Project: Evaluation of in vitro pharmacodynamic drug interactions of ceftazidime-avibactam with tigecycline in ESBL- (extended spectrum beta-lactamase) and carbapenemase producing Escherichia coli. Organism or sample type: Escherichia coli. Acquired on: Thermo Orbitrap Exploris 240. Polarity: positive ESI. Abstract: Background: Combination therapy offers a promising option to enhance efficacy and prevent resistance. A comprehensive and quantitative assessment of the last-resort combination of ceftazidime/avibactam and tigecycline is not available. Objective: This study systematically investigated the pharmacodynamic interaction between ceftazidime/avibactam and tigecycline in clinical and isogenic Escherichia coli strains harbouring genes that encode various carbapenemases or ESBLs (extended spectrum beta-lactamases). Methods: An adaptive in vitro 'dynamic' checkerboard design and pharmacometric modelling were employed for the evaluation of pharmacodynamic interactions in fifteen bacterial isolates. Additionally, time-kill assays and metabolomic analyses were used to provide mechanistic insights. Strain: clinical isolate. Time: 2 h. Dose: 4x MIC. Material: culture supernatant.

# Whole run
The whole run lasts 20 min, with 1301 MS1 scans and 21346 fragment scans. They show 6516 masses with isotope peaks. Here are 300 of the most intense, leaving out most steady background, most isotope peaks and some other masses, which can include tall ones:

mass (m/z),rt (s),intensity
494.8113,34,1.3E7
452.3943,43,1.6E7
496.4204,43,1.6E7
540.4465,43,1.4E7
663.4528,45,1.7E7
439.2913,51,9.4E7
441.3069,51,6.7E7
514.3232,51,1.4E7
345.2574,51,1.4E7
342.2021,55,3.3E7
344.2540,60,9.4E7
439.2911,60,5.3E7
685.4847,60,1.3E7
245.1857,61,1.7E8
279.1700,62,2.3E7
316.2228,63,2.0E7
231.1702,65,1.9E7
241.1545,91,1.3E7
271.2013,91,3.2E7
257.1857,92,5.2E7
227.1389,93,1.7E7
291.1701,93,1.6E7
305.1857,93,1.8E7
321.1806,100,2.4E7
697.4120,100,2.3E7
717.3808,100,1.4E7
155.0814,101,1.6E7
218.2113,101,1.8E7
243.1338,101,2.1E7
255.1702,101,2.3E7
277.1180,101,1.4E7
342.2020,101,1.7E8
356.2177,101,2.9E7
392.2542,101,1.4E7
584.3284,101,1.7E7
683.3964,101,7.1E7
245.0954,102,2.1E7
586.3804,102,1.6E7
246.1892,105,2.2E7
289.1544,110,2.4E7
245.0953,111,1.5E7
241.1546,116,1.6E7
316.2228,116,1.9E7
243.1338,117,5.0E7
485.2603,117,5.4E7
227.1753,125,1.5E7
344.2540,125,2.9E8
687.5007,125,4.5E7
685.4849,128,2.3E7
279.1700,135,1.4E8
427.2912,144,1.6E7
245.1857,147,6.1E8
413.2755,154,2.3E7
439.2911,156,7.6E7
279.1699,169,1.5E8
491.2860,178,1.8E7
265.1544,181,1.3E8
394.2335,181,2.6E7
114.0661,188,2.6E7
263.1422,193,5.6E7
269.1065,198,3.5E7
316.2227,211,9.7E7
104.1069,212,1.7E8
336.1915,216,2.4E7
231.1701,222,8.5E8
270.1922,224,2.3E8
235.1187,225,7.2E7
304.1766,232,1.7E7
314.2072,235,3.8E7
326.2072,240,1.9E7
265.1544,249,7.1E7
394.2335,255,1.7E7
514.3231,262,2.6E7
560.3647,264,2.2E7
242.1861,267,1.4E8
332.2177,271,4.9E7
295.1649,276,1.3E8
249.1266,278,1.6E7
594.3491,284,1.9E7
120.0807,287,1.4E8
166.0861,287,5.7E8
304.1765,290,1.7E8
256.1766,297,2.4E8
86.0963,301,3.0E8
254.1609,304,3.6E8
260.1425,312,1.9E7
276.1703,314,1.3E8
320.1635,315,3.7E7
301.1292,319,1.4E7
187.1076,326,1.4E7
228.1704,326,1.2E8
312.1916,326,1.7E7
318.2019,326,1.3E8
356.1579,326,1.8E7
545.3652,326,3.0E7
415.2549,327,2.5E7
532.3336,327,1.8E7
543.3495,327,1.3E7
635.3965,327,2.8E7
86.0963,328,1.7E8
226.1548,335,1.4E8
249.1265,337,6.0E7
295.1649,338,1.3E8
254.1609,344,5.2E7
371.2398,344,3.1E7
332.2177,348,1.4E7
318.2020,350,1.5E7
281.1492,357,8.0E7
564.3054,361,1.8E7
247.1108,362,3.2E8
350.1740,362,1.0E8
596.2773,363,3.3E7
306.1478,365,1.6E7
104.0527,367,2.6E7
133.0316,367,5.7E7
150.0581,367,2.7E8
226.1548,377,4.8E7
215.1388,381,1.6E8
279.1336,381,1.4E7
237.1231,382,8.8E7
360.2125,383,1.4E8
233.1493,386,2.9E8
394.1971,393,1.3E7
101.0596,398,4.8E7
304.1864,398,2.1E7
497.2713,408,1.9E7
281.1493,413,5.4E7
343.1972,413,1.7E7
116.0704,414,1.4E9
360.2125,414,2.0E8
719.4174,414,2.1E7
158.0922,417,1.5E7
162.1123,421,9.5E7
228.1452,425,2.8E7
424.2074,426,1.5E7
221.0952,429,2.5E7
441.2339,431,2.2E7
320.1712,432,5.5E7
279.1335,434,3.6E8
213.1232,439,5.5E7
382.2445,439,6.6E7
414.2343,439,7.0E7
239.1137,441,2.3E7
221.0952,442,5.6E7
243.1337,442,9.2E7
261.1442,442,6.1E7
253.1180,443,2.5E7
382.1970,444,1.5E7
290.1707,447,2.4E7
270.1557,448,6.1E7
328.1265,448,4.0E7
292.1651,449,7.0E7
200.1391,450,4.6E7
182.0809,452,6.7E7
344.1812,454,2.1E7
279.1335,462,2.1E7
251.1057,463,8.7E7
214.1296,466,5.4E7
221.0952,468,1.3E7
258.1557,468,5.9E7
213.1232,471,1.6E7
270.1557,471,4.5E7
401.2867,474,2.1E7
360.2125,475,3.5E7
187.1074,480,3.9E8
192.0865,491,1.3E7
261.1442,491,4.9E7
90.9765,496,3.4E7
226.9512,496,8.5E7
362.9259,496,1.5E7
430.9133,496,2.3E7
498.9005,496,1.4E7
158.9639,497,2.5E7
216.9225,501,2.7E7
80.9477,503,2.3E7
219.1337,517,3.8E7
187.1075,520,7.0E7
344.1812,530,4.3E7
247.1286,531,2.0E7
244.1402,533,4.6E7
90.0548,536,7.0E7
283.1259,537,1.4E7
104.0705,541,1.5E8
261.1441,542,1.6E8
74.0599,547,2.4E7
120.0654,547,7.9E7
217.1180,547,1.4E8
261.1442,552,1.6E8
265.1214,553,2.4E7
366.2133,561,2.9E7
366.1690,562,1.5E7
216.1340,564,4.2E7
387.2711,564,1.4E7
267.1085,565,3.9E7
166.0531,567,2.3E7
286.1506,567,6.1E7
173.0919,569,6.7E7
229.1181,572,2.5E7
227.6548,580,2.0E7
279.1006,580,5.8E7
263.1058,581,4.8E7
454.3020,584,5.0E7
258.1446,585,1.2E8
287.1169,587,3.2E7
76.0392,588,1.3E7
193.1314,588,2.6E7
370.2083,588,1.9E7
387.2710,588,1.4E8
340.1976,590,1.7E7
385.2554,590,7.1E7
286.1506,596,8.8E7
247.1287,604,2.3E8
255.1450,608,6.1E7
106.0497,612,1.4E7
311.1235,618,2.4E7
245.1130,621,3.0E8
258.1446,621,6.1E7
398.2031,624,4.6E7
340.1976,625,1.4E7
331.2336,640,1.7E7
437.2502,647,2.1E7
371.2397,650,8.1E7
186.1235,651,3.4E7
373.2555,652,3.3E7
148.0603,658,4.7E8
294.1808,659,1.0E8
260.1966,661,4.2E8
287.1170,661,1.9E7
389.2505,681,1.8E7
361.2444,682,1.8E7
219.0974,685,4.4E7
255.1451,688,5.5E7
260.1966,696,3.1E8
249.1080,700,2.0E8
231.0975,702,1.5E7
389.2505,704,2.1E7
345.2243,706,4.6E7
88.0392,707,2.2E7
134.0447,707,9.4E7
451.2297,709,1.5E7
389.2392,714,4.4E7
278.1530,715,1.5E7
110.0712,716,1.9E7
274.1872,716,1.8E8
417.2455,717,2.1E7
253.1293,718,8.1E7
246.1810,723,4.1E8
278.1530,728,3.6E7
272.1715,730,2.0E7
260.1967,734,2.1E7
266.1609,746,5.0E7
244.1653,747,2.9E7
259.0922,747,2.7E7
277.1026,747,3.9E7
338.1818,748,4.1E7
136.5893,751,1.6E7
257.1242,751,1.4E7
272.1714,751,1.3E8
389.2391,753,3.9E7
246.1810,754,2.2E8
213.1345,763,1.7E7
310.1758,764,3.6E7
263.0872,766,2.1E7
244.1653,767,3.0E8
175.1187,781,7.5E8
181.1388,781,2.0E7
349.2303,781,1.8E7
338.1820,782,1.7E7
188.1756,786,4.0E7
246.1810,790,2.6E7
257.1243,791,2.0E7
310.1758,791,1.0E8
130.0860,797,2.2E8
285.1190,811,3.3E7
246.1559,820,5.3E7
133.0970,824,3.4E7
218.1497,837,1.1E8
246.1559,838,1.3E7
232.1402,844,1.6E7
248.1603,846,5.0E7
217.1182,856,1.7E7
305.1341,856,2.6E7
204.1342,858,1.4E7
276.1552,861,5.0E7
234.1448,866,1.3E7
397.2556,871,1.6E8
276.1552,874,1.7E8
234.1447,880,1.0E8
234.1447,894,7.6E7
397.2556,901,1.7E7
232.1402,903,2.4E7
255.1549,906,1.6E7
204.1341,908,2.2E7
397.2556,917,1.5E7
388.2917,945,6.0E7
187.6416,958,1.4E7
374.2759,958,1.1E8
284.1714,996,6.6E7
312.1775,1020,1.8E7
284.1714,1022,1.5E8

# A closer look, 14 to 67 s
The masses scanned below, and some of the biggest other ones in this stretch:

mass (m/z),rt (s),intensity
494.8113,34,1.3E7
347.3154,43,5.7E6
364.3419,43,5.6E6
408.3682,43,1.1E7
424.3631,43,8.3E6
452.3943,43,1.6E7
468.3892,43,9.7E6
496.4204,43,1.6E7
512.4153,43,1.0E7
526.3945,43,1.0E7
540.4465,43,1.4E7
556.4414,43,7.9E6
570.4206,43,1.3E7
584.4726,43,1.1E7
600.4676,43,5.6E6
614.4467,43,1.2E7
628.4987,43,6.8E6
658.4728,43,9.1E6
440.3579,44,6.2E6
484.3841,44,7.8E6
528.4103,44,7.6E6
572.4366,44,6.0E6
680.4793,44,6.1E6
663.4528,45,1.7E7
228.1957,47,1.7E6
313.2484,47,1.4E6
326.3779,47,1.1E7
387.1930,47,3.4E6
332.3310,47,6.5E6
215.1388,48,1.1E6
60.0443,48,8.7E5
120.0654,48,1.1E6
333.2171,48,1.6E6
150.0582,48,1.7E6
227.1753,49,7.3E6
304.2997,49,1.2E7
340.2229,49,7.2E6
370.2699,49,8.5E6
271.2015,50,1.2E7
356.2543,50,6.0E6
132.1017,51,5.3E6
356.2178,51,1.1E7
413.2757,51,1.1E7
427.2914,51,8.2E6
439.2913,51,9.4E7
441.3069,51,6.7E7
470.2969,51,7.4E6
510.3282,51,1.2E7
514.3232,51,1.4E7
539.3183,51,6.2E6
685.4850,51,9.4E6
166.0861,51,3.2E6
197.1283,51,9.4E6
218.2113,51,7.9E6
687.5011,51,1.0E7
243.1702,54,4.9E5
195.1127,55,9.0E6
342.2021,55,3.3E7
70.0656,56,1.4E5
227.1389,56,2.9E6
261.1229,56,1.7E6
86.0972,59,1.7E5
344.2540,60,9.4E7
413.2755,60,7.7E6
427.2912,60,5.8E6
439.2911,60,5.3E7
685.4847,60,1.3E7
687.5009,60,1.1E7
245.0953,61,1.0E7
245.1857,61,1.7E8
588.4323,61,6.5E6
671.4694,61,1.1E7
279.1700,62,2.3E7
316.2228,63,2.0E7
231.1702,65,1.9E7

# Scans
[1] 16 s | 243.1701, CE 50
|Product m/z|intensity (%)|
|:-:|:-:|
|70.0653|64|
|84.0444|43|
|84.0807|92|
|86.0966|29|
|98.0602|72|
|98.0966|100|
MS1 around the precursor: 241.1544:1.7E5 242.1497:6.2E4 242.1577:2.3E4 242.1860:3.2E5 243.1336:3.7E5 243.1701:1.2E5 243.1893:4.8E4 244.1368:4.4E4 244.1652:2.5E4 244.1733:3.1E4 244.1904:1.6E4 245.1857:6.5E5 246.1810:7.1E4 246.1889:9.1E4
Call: Composition C12H23N2O3+; not identified further. Estimated probability 0.96.
Peak assignments: 70.0653 = C4H8N+; 84.0444 = C4H6NO+; 84.0807 = C5H10N+; 86.0966 = C5H12N+; 98.0602 = C5H8NO+; 98.0966 = C6H12N+

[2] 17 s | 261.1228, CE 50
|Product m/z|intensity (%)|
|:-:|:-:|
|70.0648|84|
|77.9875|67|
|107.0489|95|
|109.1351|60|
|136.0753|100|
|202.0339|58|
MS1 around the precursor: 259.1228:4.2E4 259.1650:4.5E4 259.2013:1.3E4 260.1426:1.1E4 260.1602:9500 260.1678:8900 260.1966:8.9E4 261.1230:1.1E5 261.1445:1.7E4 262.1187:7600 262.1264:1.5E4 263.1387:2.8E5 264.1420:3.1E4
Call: [M+H]+ of C14H16N2O3; probably cyclo(tyrosyl-prolyl), O=C1NC(Cc2ccc(O)cc2)C(=O)N2CCCC12 or a near isomer. Estimated probability 0.90. Class: Carboxylic acids and derivatives.
Ranked candidates for C14H16N2O3 [M+H]+: cyclo(tyrosyl-prolyl), O=C1NC(Cc2ccc(O)cc2)C(=O)N2CCCC12: 0.46; none of these: 0.54
Peak assignments: 70.0648 = C4H8N+; 107.0489 = C7H7O+; 136.0753 = C8H10NO+

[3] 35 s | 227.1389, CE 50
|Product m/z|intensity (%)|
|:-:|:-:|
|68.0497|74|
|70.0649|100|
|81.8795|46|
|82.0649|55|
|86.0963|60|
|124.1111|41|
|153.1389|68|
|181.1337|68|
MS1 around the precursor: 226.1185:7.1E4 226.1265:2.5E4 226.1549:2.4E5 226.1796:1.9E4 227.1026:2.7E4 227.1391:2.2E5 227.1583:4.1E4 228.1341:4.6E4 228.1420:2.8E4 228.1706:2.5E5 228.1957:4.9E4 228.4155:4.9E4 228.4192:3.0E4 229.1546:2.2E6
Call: C11H19N2O3+; most likely C11H18N2O3 as [M+H]+. No structure assigned. Estimated probability 0.94. Class: Carboxylic acids and derivatives.
Ranked candidates for C11H18N2O3 [M+H]+: cyclo(L-Leu-L-4-Hyp), CC(C)CC1NC(=O)C2CC(O)CN2C1=O: 0.12; CC(C)CC1NC(=O)C2C(O)CCN2C1=O: 0.10; CCC(C)C1NC(=O)C2C(O)CCN2C1=O: 0.07; CCC(C)C1NC(=O)C2CCC(O)N2C1=O: 0.04; Staphyloamide A, CCC(C)C1NC(=O)C2(O)CCCN2C1=O: 0.04; none of these: 0.63
Peak assignments: 68.0497 = C4H6N+; 70.0649 = C4H8N+; 82.0649 = C5H8N+; 86.0963 = C5H12N+; 124.1111 = C8H14N+; 153.1389 = C9H17N2+; 181.1337 = C10H17N2O+

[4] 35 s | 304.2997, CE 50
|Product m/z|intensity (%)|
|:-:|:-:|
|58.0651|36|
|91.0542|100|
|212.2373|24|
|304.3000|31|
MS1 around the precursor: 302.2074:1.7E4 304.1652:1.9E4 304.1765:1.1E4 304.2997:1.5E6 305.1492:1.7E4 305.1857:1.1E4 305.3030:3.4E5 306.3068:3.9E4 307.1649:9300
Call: Benzododecinium, CCCCCCCCCCCC[N+](C)(C)Cc1ccccc1 or a close isomer (C21H38N, [M]+). Estimated probability 0.97. Class: Benzene and substituted derivatives.
Peak assignments: 58.0651 = C3H8N+; 91.0542 = C7H7+; 212.2373 = C14H30N+; 304.3000 = C21H38N+ (precursor)

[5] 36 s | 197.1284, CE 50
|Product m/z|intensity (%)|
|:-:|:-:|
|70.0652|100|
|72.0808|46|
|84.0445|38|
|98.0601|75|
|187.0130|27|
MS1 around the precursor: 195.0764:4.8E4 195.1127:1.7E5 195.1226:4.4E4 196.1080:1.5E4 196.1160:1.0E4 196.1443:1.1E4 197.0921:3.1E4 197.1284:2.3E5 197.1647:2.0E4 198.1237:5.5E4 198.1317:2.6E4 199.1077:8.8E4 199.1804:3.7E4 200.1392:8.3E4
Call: Composition C10H17N2O2+; not identified further. Estimated probability 0.99.
Peak assignments: 70.0652 = C4H8N+; 72.0808 = C4H10N+; 84.0445 = C4H6NO+; 98.0601 = C5H8NO+

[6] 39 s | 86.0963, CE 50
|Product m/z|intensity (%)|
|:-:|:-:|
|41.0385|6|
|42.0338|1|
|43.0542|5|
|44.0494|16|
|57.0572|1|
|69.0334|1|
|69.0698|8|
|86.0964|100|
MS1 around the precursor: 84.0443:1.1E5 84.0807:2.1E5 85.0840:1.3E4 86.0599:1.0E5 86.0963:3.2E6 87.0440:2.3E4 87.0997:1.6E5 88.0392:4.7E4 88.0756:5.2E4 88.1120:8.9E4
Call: Composition C5H12N+; not identified further. Possibly formed in the source. Estimated probability 1.00.
Peak assignments: 41.0385 = C3H5+; 42.0338 = C2H4N+; 43.0542 = C3H7+; 44.0494 = C2H6N+; 69.0698 = C5H9+; 86.0964 = C5H12N+ (precursor)

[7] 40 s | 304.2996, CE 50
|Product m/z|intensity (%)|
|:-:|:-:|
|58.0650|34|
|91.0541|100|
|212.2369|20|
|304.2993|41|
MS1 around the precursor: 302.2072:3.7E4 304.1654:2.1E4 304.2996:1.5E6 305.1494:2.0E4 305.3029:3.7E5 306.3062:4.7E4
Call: Composition C21H38N+; not identified further. Estimated probability 1.00. Class: Benzene and substituted derivatives.
Peak assignments: 58.0650 = C3H8N+; 91.0541 = C7H7+; 212.2369 = C14H30N+; 304.2993 = C21H38N+ (precursor)

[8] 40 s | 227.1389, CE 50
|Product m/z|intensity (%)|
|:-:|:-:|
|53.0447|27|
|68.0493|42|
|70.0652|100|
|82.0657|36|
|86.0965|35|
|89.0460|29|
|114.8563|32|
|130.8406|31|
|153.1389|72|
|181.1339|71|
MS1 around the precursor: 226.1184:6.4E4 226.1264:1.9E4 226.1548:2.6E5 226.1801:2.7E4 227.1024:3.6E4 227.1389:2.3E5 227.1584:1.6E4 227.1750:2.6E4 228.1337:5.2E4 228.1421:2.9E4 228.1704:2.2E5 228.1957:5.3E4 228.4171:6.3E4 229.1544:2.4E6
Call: C11H19N2O3+; most likely C11H18N2O3 as [M+H]+. No structure assigned. Estimated probability 0.93. Class: Carboxylic acids and derivatives.
Peak assignments: 68.0493 = C4H6N+; 70.0652 = C4H8N+; 82.0657 = C5H8N+; 86.0965 = C5H12N+; 153.1389 = C9H17N2+; 181.1339 = C10H17N2O+

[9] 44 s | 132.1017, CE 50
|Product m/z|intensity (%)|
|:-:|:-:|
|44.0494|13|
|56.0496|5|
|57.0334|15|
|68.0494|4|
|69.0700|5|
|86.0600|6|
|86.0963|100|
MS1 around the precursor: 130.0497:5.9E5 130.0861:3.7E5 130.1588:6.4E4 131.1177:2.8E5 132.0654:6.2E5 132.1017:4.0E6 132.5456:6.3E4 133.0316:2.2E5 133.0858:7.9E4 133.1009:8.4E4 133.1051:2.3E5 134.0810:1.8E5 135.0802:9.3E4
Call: C6H13NO2, [M+H]+: Leucine or an isomer (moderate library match). CC(C)CC(N)C(=O)O Could also be Norleucine (CCCCC(N)C(=O)O). Belongs to Organic acids and derivatives > Carboxylic acids and derivatives.
Peak assignments: 44.0494 = C2H6N+; 69.0700 = C5H9+; 86.0963 = C5H12N+

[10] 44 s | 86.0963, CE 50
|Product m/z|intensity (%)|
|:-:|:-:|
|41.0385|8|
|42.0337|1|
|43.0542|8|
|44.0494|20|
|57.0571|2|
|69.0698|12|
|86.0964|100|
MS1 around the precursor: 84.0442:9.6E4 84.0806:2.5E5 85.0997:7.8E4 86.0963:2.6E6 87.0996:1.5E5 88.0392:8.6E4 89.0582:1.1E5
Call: Composition C5H12N+; not identified further. Possibly formed in the source. Estimated probability 1.00.
Peak assignments: 41.0385 = C3H5+; 42.0337 = C2H4N+; 43.0542 = C3H7+; 44.0494 = C2H6N+; 69.0698 = C5H9+; 86.0964 = C5H12N+ (precursor)

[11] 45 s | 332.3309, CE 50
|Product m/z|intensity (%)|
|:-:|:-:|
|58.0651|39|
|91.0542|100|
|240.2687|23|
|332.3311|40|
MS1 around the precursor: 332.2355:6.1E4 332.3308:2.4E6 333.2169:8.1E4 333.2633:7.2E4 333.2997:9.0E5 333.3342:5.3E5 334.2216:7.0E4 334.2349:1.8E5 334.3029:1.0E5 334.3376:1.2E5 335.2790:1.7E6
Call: Benzyl-dimethyl-tetradecylammonium, CCCCCCCCCCCCCC[N+](C)(C)Cc1ccccc1 or a close isomer (C23H42N, [M]+). Estimated probability 0.97.
Peak assignments: 58.0651 = C3H8N+; 91.0542 = C7H7+; 240.2687 = C16H34N+; 332.3311 = C23H42N+ (precursor)

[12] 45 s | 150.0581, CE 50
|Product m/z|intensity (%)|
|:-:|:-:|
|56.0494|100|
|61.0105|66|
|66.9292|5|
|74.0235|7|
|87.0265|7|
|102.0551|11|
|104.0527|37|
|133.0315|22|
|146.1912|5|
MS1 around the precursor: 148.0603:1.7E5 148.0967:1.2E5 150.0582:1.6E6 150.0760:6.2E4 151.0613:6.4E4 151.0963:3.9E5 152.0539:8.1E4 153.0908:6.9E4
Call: Neutral formula C5H11NO2S ([M+H]+); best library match Methionine, SMILES CSCCC(N)C(=O)O.
Peak assignments: 56.0494 = C3H6N+; 61.0105 = C2H5S+; 74.0235 = C2H4NO2+; 87.0265 = C4H7S+; 102.0551 = C4H8NO2+; 104.0527 = C4H10NS+; 133.0315 = C5H9O2S+

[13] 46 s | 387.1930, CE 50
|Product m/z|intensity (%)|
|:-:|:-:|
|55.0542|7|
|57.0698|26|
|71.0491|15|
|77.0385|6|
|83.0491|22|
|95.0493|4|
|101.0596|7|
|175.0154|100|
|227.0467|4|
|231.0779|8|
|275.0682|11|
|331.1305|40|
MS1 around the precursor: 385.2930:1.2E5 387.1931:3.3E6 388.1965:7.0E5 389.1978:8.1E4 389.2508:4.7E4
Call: Ion formula probably C21H27N2O5+.

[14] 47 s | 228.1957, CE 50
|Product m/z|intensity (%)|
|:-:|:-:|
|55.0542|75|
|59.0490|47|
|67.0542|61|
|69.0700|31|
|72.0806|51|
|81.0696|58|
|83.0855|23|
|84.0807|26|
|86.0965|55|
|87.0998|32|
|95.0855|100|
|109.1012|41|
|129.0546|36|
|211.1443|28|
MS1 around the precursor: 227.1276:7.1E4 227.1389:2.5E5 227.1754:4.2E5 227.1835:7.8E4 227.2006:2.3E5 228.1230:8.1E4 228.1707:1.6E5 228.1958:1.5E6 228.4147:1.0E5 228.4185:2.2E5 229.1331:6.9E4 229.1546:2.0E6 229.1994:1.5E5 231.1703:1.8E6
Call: C13H26NO2+; most likely C13H25NO2 as [M+H]+. No structure assigned. Estimated probability 0.89.
Ranked candidates for C13H25NO2 [M+H]+: 13-aminotridec-8-enoic acid, NCCCCC=CCCCCCCC(=O)O: 0.29; 2-aminotridec-12-enoic acid, C=CCCCCCCCCCC(N)C(=O)O: 0.04; 12-oxotridecanamide, CC(=O)CCCCCCCCCCC(N)=O: 0.03; none of these: 0.64
Peak assignments: 55.0542 = C4H7+; 59.0490 = C3H7O+; 67.0542 = C5H7+; 69.0700 = C5H9+; 72.0806 = C4H10N+; 81.0696 = C6H9+; 83.0855 = C6H11+; 84.0807 = C5H10N+; 86.0965 = C5H12N+; 95.0855 = C7H11+; 109.1012 = C8H13+

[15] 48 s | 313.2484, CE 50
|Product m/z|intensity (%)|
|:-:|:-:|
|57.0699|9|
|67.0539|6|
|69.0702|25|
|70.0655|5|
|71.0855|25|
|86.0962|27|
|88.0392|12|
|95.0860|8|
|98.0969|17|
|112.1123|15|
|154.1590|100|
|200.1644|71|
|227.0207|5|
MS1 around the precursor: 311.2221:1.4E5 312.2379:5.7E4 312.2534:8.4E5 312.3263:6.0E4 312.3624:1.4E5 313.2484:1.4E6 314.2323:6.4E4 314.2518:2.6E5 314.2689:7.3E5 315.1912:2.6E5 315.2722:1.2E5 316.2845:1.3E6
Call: Composition C17H33N2O3+; not identified further. Estimated probability 0.93. Class: Carboxylic acids and derivatives.
Peak assignments: 57.0699 = C4H9+; 67.0539 = C5H7+; 69.0702 = C5H9+; 70.0655 = C4H8N+; 71.0855 = C5H11+; 86.0962 = C5H12N+; 88.0392 = C3H6NO2+; 95.0860 = C7H11+; 98.0969 = C6H12N+; 112.1123 = C7H14N+; 154.1590 = C10H20N+; 200.1644 = C11H22NO2+

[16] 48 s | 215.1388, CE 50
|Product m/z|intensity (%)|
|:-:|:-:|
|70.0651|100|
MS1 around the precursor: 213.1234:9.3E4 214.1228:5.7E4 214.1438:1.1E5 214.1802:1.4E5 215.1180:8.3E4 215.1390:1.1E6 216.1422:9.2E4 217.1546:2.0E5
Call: [M+H]+ of C10H18N2O3; probably H-Pro-Val-OH, CC(C)C(NC(=O)C1CCCN1)C(=O)O or a near isomer. Estimated probability 0.78.
Peak assignments: 70.0651 = C4H8N+

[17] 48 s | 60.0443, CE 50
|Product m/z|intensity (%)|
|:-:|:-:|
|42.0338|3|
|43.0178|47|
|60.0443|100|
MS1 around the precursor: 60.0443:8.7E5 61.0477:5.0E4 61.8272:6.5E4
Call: Composition C2H6NO+; not identified further. Estimated probability 1.00. Class: Carboximidic acids and derivatives.
Peak assignments: 42.0338 = C2H4N+; 43.0178 = C2H3O+; 60.0443 = C2H6NO+ (precursor)

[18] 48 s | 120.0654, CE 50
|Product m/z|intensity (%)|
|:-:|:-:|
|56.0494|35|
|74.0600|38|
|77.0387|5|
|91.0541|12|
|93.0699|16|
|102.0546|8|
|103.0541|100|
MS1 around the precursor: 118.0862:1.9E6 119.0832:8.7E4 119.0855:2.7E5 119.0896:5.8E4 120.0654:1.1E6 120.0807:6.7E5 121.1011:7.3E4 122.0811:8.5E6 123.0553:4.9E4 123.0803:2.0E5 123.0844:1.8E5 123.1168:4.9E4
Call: Composition C4H10NO3+; not identified further.

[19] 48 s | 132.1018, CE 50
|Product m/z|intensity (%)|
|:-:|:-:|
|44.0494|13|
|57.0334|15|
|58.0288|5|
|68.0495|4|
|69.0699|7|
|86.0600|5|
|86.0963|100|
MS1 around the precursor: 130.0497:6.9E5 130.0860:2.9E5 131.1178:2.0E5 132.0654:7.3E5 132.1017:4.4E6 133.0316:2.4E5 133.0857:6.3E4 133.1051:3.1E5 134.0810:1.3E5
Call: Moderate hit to Leucine, CC(C)CC(N)C(=O)O; C6H13NO2 as [M+H]+. The formula is firmer than the structure. Ambiguous: Norleucine (CCCCC(N)C(=O)O) fits too. Class: Organic acids and derivatives / Carboxylic acids and derivatives.
Peak assignments: 44.0494 = C2H6N+; 69.0699 = C5H9+; 86.0963 = C5H12N+

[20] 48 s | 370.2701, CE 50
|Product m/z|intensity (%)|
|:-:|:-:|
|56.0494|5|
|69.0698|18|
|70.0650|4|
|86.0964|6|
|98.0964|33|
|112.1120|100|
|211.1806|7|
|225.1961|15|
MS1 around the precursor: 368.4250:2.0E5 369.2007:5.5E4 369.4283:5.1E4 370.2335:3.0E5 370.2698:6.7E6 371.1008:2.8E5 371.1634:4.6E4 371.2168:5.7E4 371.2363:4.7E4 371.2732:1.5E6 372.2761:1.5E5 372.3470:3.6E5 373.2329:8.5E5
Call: C19H36N3O4+; most likely C19H35N3O4 as [M+H]+. No structure assigned. Estimated probability 0.89.
Peak assignments: 56.0494 = C3H6N+; 69.0698 = C5H9+; 70.0650 = C4H8N+; 86.0964 = C5H12N+; 98.0964 = C6H12N+; 112.1120 = C7H14N+; 211.1806 = C12H23N2O+; 225.1961 = C13H25N2O+

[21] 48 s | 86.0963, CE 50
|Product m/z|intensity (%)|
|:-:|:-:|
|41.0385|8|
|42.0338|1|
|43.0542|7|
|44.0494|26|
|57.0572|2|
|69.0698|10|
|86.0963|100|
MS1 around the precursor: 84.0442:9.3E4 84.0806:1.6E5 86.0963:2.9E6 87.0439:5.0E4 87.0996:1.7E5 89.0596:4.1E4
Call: Composition C5H12N+; not identified further. Possibly formed in the source. Estimated probability 1.00.
Peak assignments: 41.0385 = C3H5+; 42.0338 = C2H4N+; 43.0542 = C3H7+; 44.0494 = C2H6N+; 69.0698 = C5H9+; 86.0963 = C5H12N+ (precursor)

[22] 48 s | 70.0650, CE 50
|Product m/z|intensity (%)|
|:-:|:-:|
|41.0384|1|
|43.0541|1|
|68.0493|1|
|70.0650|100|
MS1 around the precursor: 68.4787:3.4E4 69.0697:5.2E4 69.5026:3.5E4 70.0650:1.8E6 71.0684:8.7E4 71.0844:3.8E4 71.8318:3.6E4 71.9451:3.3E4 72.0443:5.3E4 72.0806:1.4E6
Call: This mass peaks at the same time as that of scan 2, which has this ion among its fragments, so it may be a piece broken off in the ion source. Going by this scan only: Composition C4H8N+; not identified further. Estimated probability 0.99.
Peak assignments: 41.0384 = C3H5+; 43.0541 = C3H7+; 70.0650 = C4H8N+ (precursor)

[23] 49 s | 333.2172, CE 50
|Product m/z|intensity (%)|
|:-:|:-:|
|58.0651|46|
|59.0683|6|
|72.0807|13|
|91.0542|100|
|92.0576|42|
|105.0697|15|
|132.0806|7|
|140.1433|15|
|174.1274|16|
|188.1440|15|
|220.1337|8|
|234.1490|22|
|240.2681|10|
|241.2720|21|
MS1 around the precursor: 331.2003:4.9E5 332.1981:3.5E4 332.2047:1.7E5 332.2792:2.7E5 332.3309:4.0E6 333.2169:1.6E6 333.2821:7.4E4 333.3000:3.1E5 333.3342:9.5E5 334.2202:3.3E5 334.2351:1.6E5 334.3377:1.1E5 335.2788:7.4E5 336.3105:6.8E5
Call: Ion formula probably C19H29N2O3+. Estimated probability 0.76.
Peak assignments: 58.0651 = C3H8N+; 72.0807 = C4H10N+; 91.0542 = C7H7+; 105.0697 = C8H9+; 132.0806 = C9H10N+; 140.1433 = C9H18N+; 174.1274 = C12H16N+; 188.1440 = C13H18N+; 220.1337 = C13H18NO2+; 234.1490 = C14H20NO2+

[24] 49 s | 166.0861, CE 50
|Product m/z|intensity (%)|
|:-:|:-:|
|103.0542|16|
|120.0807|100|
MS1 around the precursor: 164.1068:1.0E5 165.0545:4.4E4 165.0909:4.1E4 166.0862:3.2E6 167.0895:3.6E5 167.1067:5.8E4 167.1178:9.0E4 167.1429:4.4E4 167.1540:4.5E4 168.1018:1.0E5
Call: Phenylalanine, C9H11NO2, [M+H]+, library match (level 2). SMILES NC(Cc1ccccc1)C(=O)O.
Peak assignments: 103.0542 = C8H7+; 120.0807 = C8H10N+

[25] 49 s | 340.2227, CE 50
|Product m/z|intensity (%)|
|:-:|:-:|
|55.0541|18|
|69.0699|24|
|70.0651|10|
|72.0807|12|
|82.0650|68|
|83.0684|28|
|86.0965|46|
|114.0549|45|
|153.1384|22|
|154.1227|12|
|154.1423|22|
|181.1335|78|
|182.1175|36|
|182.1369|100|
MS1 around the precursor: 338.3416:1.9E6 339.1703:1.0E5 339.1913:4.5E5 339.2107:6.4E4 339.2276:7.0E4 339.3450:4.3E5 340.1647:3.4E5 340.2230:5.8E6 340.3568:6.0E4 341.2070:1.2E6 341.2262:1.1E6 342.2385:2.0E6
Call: Ion formula probably C17H30N3O4+. Estimated probability 0.72. Class: Carboxylic acids and derivatives. This scan alone may not settle the call.
Peak assignments: 55.0541 = C4H7+; 69.0699 = C5H9+; 70.0651 = C4H8N+; 72.0807 = C4H10N+; 82.0650 = C5H8N+; 86.0965 = C5H12N+; 114.0549 = C5H8NO2+; 153.1384 = C9H17N2+; 154.1227 = C9H16NO+; 181.1335 = C10H17N2O+; 182.1175 = C10H16NO2+

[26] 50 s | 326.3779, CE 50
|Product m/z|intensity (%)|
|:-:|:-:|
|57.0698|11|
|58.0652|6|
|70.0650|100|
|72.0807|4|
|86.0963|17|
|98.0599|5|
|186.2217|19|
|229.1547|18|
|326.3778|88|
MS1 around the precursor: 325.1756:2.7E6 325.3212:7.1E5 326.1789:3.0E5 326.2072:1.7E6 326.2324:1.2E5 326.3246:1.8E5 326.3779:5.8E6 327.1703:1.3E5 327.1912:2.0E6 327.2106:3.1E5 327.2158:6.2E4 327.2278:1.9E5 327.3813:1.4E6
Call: Composition C22H48N+; not identified further.

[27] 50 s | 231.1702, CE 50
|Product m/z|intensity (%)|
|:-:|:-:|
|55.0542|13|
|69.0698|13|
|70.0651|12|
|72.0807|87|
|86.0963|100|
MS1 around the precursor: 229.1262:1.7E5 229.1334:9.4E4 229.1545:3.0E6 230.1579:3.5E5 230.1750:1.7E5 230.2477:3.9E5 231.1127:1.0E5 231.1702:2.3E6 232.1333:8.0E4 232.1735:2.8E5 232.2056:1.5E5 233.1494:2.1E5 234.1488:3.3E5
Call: [M+H]+ of C11H22N2O3; a weak lead is ValylIsoleucine, CCC(C)C(NC(=O)C(N)C(C)C)C(=O)O or something close to it. Estimated probability 0.54. Class: Carboxylic acids and derivatives.
Peak assignments: 55.0542 = C4H7+; 69.0698 = C5H9+; 70.0651 = C4H8N+; 72.0807 = C4H10N+; 86.0963 = C5H12N+

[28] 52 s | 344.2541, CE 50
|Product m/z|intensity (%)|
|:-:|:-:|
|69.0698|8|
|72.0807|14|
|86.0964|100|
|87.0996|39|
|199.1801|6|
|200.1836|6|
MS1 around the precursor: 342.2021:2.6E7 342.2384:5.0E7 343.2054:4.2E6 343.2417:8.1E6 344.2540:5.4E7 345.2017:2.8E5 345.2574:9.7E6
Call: C17H34N3O4+; most likely C17H33N3O4 as [M+H]+. No structure assigned. Estimated probability 1.00.
Ranked candidates for C17H33N3O4 [M+H]+: Ile-Ile-Val, CCC(C)C(N)C(=O)NC(C(=O)NC(C(=O)O)C(C)C)C(C)CC: 0.08; Leu-Ile-Val, CCC(C)C(NC(=O)C(N)CC(C)C)C(=O)NC(C(=O)O)C(C)C: 0.07; Ile-Leu-Val, CCC(C)C(N)C(=O)NC(CC(C)C)C(=O)NC(C(=O)O)C(C)C: 0.06; Leu-Leu-Val, CC(C)CC(N)C(=O)NC(CC(C)C)C(=O)NC(C(=O)O)C(C)C: 0.04; none of these: 0.75
Peak assignments: 69.0698 = C5H9+; 72.0807 = C4H10N+; 86.0964 = C5H12N+; 199.1801 = C11H23N2O+

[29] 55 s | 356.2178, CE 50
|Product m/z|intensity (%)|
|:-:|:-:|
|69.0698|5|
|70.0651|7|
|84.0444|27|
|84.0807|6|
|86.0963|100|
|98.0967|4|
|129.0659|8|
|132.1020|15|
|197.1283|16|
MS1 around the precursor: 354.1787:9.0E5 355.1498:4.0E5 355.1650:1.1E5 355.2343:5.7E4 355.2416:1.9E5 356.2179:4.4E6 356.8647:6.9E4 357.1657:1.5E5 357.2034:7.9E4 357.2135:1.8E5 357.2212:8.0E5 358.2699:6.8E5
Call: Composition C17H30N3O5+; not identified further. Estimated probability 1.00.
Peak assignments: 69.0698 = C5H9+; 70.0651 = C4H8N+; 84.0444 = C4H6NO+; 84.0807 = C5H10N+; 86.0963 = C5H12N+; 98.0967 = C6H12N+; 129.0659 = C5H9N2O2+; 132.1020 = C6H14NO2+; 197.1283 = C10H17N2O2+

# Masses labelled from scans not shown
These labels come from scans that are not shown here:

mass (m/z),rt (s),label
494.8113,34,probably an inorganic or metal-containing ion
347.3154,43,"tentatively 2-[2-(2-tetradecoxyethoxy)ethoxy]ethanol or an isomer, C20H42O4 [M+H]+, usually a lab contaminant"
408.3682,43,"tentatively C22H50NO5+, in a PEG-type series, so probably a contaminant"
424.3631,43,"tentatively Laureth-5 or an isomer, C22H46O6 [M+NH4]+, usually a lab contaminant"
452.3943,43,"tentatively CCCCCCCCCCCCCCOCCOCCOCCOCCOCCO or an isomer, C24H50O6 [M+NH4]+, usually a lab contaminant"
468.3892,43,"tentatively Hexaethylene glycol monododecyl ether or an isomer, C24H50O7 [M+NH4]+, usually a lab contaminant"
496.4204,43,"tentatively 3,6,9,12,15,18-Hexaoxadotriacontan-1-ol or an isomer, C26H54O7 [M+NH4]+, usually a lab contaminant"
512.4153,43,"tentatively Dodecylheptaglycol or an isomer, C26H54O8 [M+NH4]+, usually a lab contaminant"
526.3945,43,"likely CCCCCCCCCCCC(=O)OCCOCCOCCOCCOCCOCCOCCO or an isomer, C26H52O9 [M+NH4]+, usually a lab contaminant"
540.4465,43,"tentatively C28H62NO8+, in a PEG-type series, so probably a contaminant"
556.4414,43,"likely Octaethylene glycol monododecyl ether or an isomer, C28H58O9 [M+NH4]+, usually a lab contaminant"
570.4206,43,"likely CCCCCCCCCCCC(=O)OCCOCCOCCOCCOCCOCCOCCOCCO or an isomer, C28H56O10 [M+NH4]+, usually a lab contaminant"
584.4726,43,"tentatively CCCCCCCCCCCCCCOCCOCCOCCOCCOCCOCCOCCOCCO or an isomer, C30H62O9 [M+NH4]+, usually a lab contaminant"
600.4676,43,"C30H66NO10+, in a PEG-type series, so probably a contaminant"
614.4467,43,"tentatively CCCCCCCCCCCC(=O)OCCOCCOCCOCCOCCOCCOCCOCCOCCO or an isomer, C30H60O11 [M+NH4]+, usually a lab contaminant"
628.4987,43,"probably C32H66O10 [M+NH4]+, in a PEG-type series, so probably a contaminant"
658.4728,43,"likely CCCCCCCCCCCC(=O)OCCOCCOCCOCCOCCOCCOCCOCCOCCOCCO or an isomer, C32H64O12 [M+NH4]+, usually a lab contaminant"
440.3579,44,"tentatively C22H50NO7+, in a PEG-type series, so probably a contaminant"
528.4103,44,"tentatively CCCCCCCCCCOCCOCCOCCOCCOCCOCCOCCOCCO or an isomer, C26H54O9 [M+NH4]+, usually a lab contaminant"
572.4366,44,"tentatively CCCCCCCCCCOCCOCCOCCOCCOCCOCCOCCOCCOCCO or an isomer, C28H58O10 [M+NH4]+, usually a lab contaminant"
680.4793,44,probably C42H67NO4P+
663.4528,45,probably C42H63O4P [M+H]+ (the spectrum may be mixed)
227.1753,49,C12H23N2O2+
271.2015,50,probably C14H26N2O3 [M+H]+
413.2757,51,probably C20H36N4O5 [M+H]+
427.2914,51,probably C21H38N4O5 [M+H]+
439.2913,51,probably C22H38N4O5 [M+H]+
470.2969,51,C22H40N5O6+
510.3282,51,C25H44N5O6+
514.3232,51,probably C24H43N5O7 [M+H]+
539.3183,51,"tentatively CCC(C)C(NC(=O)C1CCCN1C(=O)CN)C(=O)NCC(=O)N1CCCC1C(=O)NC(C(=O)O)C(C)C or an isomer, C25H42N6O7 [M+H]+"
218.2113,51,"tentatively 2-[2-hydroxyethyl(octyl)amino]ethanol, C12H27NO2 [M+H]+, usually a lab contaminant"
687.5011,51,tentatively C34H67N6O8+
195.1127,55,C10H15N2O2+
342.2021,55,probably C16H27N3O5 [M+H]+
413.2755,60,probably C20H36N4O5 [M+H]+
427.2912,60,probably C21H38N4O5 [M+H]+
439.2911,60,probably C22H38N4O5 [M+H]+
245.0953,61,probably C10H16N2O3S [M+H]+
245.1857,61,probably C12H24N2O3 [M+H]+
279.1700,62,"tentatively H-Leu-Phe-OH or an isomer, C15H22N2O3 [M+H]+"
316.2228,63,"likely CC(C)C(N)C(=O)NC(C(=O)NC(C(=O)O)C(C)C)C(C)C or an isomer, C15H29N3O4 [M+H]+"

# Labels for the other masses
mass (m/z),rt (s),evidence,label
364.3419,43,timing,"probably [M+NH4]+ of the molecule that gives 347.3154 (tentatively 2-[2-(2-tetradecoxyethoxy)ethoxy]ethanol or an isomer), usually a lab contaminant"
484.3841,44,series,"likely an ethoxylated polymer, in a series with steps of C2H4O"
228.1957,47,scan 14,probably C13H25NO2 [M+H]+
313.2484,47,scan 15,C17H33N2O3+
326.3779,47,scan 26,probably C22H48N+
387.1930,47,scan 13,tentatively C21H27N2O5+
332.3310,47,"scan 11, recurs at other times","Benzyl-dimethyl-tetradecylammonium or an isomer, C23H42N [M]+, usually a lab contaminant (perhaps background, or a peak's tail)"
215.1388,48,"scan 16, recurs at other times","likely H-Pro-Val-OH or an isomer, C10H18N2O3 [M+H]+ (perhaps background, or a peak's tail)"
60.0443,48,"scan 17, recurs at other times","C2H6NO+ (perhaps background, or a peak's tail)"
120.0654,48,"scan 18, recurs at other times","probably C4H10NO3+ (perhaps background, or a peak's tail)"
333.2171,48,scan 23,tentatively C19H29N2O3+
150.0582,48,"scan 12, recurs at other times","putatively Methionine, C5H11NO2S [M+H]+ (perhaps background, or a peak's tail)"
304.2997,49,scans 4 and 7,"Benzododecinium or an isomer, C21H38N [M]+, usually a lab contaminant"
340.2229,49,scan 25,tentatively C17H30N3O4+
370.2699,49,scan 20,probably C19H35N3O4 [M+H]+
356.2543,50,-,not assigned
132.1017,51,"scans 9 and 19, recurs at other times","tentatively Leucine or an isomer, C6H13NO2 [M+H]+ (perhaps background, or a peak's tail)"
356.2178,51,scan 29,C17H30N3O5+
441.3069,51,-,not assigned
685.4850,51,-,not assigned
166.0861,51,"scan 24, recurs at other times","putatively Phenylalanine, C9H11NO2 [M+H]+ (perhaps background, or a peak's tail)"
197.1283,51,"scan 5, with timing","C10H17N2O2+, probably an in-source fragment of the molecule that gives 356.2178 (C17H30N3O5+)"
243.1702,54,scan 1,C12H23N2O3+
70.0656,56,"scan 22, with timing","C4H8N+, probably an in-source fragment of the molecule that gives 261.1229 (likely cyclo(tyrosyl-prolyl) or an isomer)"
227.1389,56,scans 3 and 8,probably C11H18N2O3 [M+H]+
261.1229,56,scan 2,"likely cyclo(tyrosyl-prolyl) or an isomer, C14H16N2O3 [M+H]+"
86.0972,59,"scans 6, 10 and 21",C5H12N+
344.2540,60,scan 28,probably C17H33N3O4 [M+H]+
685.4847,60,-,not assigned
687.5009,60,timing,probably [2M+H]+ of the molecule that gives 344.2540 (C17H33N3O4)
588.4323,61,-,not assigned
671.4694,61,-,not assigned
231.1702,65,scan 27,"tentatively ValylIsoleucine or an isomer, C11H22N2O3 [M+H]+"

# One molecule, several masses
- At 43 s, 2 masses probably come from one molecule, tentatively 2-[2-(2-tetradecoxyethoxy)ethoxy]ethanol or an isomer (C20H42O4), usually a lab contaminant: 347.3154 [M+H]+ and 364.3419 [M+NH4]+.
- At 56 s, 2 masses probably come from one molecule, likely cyclo(tyrosyl-prolyl) or an isomer (C14H16N2O3): 261.1229 [M+H]+ and 70.0656 fragment.
- At 60 s, 2 masses probably come from one molecule, C17H33N3O4: 344.2540 [M+H]+ and 687.5009 [2M+H]+.